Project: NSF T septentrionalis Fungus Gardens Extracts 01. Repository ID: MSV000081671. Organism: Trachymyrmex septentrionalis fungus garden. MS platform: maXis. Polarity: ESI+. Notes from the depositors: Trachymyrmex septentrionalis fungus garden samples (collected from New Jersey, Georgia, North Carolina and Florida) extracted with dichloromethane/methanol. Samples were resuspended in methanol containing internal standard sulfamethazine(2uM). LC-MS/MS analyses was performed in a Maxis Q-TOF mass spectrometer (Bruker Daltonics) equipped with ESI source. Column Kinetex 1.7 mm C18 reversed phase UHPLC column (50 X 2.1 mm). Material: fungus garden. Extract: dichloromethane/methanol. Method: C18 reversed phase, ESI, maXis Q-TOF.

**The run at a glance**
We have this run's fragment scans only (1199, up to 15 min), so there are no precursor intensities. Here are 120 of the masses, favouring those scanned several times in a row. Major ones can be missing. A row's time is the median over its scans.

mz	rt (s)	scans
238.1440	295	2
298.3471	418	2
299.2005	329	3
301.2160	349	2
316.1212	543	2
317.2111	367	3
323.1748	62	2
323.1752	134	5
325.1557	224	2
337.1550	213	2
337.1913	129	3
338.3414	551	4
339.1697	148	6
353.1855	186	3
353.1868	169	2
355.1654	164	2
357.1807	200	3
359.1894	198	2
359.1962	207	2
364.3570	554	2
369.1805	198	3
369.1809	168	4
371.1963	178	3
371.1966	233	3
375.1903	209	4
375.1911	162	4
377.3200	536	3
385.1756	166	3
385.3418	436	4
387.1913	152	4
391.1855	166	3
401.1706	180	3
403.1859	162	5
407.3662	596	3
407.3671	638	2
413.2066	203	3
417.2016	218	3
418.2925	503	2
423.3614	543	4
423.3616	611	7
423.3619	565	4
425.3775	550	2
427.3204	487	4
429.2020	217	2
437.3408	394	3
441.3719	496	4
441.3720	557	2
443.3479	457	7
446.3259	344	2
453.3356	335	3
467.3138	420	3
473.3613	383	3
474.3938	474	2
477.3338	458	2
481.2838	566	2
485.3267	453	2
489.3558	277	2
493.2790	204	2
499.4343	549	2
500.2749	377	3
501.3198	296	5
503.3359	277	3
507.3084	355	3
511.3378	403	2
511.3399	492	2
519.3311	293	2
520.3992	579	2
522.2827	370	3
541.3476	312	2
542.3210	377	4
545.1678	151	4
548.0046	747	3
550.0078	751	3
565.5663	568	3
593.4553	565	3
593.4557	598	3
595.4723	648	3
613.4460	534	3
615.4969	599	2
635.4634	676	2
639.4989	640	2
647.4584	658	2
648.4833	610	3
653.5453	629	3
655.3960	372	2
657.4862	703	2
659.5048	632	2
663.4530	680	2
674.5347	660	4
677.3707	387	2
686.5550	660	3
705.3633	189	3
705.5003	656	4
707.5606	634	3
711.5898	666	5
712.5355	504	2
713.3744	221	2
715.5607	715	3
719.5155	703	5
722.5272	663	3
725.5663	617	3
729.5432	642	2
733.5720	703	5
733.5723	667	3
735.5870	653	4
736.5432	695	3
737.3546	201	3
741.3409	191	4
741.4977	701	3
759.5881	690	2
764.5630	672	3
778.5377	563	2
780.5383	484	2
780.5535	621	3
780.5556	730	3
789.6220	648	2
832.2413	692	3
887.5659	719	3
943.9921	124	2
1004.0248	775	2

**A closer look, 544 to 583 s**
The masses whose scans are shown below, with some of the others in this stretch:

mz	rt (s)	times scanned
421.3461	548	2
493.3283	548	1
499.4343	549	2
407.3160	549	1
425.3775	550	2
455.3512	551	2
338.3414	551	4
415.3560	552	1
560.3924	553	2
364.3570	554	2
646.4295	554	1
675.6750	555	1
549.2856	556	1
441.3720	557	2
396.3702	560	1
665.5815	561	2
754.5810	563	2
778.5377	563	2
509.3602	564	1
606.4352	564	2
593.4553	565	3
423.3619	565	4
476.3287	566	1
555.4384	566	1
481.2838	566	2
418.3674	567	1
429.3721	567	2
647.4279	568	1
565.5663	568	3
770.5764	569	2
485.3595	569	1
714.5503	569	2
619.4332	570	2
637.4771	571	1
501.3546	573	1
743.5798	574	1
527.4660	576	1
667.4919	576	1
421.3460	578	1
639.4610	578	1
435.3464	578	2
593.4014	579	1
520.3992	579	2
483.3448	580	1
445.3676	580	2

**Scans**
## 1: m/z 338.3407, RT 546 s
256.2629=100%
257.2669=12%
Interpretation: Likely N-cyclohexylhexadecanamide, CCCCCCCCCCCCCCCC(=O)NC1CCCCC1 or a close isomer (C22H43NO, [M+H]+). Estimated probability 0.74.

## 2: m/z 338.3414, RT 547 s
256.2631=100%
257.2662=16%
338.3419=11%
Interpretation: Likely N-cyclohexylhexadecanamide, CCCCCCCCCCCCCCCC(=O)NC1CCCCC1 or a close isomer (C22H43NO, [M+H]+). Estimated probability 0.75. Likely class: Fatty Acyls.

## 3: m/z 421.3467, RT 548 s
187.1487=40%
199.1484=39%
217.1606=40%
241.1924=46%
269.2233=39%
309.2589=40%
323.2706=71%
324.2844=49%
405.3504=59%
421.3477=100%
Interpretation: Ion formula probably C30H45O+. A better scan would help confirm this.

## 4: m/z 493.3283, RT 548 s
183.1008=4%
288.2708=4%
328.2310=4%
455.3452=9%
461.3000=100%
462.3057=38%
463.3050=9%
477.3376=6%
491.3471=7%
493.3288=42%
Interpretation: Ion formula probably C30H46NaO4+. Estimated probability 0.81.

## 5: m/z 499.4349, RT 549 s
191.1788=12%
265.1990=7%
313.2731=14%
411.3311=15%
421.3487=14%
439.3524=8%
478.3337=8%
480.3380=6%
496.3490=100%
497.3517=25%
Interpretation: Ion formula probably C30H59O5+. A better scan would help confirm this. Some main peaks are unassigned, so the spectrum may be mixed.

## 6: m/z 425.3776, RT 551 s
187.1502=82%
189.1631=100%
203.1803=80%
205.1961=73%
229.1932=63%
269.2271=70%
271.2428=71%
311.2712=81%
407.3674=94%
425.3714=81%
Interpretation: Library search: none. No formula scored well. Neutral losses: H2O to 407.3674.

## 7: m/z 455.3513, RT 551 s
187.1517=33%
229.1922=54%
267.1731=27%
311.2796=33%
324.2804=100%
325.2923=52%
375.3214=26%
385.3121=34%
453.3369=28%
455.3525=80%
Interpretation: The ion is C30H47O3+. Some main peaks are unassigned, so the spectrum may be mixed.

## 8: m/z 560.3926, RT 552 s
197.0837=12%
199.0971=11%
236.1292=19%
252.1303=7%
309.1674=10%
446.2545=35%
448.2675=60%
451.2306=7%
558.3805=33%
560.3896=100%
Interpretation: Ion formula probably C31H55NNaO6+. A better scan would help confirm this.

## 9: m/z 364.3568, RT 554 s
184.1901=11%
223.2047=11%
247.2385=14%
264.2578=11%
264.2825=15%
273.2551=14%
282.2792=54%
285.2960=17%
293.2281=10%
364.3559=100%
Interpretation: Ion formula probably C24H46NO+.

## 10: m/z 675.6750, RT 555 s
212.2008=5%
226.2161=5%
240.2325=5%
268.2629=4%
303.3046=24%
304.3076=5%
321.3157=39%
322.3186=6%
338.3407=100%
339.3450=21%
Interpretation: Elutes with scan 1, and together they fit one molecule, C22H43NO, as [M+H]+ there and [2M+H]+ here. The ion is then C44H87N2O2+.

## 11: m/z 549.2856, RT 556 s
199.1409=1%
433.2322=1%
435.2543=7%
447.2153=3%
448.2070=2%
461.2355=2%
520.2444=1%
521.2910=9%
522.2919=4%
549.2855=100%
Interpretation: Ion formula probably C34H37N4O3+. Estimated probability 0.64.

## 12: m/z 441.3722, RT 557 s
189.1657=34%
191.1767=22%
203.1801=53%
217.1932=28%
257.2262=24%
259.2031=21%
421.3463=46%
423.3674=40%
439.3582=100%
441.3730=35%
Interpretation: The ion is C30H49O2+.

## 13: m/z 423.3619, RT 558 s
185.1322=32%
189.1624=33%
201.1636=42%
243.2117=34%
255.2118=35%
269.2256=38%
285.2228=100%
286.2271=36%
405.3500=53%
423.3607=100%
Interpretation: Ion formula probably C30H47O+.

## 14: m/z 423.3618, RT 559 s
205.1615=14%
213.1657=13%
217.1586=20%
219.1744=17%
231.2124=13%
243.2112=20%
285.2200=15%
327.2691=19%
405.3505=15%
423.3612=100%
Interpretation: The ion is C30H47O+.

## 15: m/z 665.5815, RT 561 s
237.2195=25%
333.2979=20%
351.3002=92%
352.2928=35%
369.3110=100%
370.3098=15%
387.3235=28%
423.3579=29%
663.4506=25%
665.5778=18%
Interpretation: Ion formula probably C40H77N2O5+. A better scan would help confirm this. Estimated probability 0.88.

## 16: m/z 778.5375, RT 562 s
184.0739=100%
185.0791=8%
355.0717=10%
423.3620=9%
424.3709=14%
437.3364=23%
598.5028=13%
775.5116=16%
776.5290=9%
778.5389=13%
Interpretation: [M+H]+ of PC 36:6, C44H76NO8P (rule-based lipid annotation). Only the total of carbons and double bonds is known.

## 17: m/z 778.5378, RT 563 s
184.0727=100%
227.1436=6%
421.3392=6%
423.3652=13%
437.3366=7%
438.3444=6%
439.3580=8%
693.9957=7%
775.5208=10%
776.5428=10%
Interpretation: phosphatidylcholine; PC 36:6; C44H76NO8P; [M+H]+. Sum composition; the individual chains are not resolved.

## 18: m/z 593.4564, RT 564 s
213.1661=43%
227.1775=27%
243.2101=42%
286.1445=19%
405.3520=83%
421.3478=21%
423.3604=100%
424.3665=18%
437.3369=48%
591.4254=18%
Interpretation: Ion formula probably C39H61O4+. A better scan would help confirm this. Estimated probability 0.81.

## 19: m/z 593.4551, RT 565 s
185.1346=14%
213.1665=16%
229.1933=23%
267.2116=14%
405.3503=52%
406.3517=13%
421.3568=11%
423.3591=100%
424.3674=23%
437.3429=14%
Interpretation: Ion formula probably C39H61O4+. A better scan would help confirm this.

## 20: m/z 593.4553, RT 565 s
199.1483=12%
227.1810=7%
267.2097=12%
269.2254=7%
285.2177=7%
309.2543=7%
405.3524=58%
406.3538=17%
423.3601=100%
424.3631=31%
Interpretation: Ion formula probably C39H61O4+. Estimated probability 0.83.

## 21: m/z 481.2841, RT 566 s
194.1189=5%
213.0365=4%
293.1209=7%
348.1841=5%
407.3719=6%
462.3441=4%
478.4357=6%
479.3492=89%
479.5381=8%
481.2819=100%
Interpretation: Ion formula probably C28H43NaO3P+. Another ion of the same compound would help confirm this.

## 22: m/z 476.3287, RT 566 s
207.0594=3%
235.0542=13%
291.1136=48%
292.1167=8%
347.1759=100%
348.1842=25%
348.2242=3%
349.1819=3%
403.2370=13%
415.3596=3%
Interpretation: [M+NH4]+ of C28H43O3P; best candidate, uncertain: bis(2,4-ditert-butylphenyl) hydrogen phosphite, CC(C)(C)c1ccc(OP(O)Oc2ccc(C(C)(C)C)cc2C(C)(C)C)c(C(C)(C)C)c1. Estimated probability 0.55.
Structure candidates for C28H43O3P [M+NH4]+, most likely first: 0.55 bis(2,4-ditert-butylphenyl) hydrogen phosphite, CC(C)(C)c1ccc(OP(O)Oc2ccc(C(C)(C)C)cc2C(C)(C)C)c(C(C)(C)C)c1 | 0.45 something else

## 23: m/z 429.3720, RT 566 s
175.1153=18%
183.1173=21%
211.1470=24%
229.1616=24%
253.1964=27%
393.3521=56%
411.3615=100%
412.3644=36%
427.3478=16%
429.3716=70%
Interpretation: The ion is C29H49O2+. Estimated probability 0.99.

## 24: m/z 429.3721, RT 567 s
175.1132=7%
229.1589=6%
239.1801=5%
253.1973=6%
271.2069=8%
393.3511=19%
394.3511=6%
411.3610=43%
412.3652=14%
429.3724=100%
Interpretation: The ion is C29H49O2+. A better scan would help confirm this. Estimated probability 0.98.

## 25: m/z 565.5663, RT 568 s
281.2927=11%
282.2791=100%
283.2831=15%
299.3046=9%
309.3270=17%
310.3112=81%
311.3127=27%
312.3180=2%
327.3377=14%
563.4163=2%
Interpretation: Likely N-[2-(hexadecanoylamino)ethyl]octadecanamide, CCCCCCCCCCCCCCCCCC(=O)NCCNC(=O)CCCCCCCCCCCCCCC or a close isomer (C36H72N2O2, [M+H]+). Estimated probability 0.72. Likely class: Fatty Acyls.

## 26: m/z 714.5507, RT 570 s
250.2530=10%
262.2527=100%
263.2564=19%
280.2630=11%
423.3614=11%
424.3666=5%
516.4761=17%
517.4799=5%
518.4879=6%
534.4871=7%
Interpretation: A weak lead: HexCer 34:2;O3, C40H75NO9, [M+H]+. Estimated probability 0.52.

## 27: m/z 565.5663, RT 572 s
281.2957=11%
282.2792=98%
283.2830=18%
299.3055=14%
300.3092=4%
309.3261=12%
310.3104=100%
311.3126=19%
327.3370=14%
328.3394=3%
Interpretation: Likely N-[2-(hexadecanoylamino)ethyl]octadecanamide, CCCCCCCCCCCCCCCCCC(=O)NCCNC(=O)CCCCCCCCCCCCCCC or a close isomer (C36H72N2O2, [M+H]+). Estimated probability 0.73. Likely class: Fatty Acyls.

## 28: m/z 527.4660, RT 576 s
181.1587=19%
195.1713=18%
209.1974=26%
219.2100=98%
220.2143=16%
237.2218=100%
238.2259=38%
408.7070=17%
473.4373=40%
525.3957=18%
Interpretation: The ion is C32H63O5+.

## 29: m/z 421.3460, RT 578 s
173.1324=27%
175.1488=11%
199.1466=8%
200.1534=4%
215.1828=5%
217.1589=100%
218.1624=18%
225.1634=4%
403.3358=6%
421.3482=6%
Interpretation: Ion formula probably C30H45O+. A better scan would help confirm this. Estimated probability 0.76.

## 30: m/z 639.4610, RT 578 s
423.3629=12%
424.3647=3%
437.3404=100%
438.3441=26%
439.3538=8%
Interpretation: Ion formula probably C40H63O6+. Estimated probability 0.69.
Structure candidates for C40H62O6 [M+H]+, most likely first: 0.13 CC(C)C1=C2C3CCC4C5(C)CCC(OC(=O)CC(C)(C)C(=O)OC(C)(C)C)C(C)(C)C5CCC4(C)C3(C)CCC2(C=O)CC1=O | 0.87 something else

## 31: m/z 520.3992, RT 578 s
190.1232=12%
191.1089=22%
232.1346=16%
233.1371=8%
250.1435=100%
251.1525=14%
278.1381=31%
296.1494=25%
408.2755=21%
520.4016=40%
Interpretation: Ion formula probably C31H54NO5+. A better scan would help confirm this. Estimated probability 0.77.

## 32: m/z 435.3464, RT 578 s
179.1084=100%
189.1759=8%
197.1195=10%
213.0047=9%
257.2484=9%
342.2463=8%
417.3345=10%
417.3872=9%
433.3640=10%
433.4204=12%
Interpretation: Ion formula probably C27H47O4+.

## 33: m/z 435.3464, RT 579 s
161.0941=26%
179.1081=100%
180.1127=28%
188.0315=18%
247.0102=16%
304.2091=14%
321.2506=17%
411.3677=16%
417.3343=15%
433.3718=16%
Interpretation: Ion formula probably C27H47O4+. Some main peaks are unassigned, so the spectrum may be mixed.

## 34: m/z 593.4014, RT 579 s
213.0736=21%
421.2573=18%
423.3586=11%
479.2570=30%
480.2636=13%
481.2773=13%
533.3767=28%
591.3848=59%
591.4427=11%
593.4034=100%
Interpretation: Ion formula probably C32H58NaO8+. A better scan would help confirm this.

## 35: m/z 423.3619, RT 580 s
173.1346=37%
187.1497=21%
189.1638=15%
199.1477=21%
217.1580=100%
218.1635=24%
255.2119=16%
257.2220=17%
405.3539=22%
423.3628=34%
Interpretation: Ion formula probably C30H47O+.

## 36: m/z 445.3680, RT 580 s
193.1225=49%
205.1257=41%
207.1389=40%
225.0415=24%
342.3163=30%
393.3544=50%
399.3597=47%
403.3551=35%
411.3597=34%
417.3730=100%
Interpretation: Ion formula probably C29H49O3+.

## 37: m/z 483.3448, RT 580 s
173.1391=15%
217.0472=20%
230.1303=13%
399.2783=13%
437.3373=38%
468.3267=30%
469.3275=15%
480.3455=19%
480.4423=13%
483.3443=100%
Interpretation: Ion formula probably C31H47O4+. A better scan would help confirm this.

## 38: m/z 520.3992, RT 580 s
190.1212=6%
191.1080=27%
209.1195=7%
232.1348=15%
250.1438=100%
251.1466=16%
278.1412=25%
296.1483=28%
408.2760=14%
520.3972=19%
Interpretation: Ion formula probably C31H54NO5+. A better scan would help confirm this. Estimated probability 0.74.

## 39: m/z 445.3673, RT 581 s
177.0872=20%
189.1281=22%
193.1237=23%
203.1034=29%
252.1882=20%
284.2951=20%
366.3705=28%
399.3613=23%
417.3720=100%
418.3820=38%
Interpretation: Ion formula probably C29H49O3+. Some main peaks are unassigned, so the spectrum may be mixed.

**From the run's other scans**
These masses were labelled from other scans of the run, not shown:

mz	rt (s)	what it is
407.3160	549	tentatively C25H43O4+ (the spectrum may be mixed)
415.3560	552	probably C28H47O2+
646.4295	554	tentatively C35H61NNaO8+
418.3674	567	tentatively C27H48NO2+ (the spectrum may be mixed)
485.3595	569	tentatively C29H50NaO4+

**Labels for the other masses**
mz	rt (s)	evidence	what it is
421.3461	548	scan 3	tentatively C30H45O+
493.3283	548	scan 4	tentatively C30H46NaO4+
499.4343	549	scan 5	tentatively C30H59O5+ (the spectrum may be mixed)
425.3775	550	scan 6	unlabelled
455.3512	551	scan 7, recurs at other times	probably C30H47O3+ (the spectrum may be mixed) (perhaps background, or a peak's tail)
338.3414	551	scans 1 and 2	likely N-cyclohexylhexadecanamide or an isomer, C22H43NO [M+H]+, usually a lab contaminant
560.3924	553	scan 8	tentatively C31H55NNaO6+
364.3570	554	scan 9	tentatively C24H46NO+
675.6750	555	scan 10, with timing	probably [2M+H]+ of the molecule that gives 338.3414 (likely N-cyclohexylhexadecanamide or an isomer), usually a lab contaminant
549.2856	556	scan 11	tentatively C34H37N4O3+
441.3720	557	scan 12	probably C30H49O2+
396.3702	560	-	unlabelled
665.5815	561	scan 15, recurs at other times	tentatively C40H77N2O5+ (perhaps background, or a peak's tail)
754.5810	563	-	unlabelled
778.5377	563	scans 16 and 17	PC 36:6, C44H76NO8P [M+H]+
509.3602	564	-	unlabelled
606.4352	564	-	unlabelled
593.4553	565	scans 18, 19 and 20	tentatively C39H61O4+
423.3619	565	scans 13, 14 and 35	tentatively C30H47O+
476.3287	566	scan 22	tentatively bis(2,4-ditert-butylphenyl) hydrogen phosphite, C28H43O3P [M+NH4]+, usually a lab contaminant
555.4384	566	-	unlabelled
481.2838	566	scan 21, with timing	probably [M+Na]+ of the molecule that gives 476.3287 (C28H43O3P), usually a lab contaminant
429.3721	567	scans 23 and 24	C29H49O2+
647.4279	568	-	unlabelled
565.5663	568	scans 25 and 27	likely N-[2-(hexadecanoylamino)ethyl]octadecanamide or an isomer, C36H72N2O2 [M+H]+, usually a lab contaminant
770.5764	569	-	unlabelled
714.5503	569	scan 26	tentatively HexCer 34:2;O3, C40H75NO9 [M+H]+
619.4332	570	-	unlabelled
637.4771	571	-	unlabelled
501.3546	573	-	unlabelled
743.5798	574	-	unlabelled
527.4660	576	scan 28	probably C32H63O5+
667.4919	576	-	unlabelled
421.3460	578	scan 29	tentatively C30H45O+
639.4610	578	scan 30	tentatively C40H63O6+
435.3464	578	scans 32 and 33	tentatively C27H47O4+
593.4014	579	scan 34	tentatively C32H58NaO8+
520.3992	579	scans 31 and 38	tentatively C31H54NO5+
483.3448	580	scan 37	tentatively C31H47O4+
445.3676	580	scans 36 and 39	tentatively C29H49O3+

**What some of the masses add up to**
- At 551 s, 2 masses probably come from one molecule, likely N-cyclohexylhexadecanamide or an isomer (C22H43NO), usually a lab contaminant: 338.3414 [M+H]+ and 675.6750 [2M+H]+.
- At 566 s, 2 masses probably come from one molecule, tentatively bis(2,4-ditert-butylphenyl) hydrogen phosphite (C28H43O3P), usually a lab contaminant: 476.3287 [M+NH4]+ and 481.2838 [M+Na]+.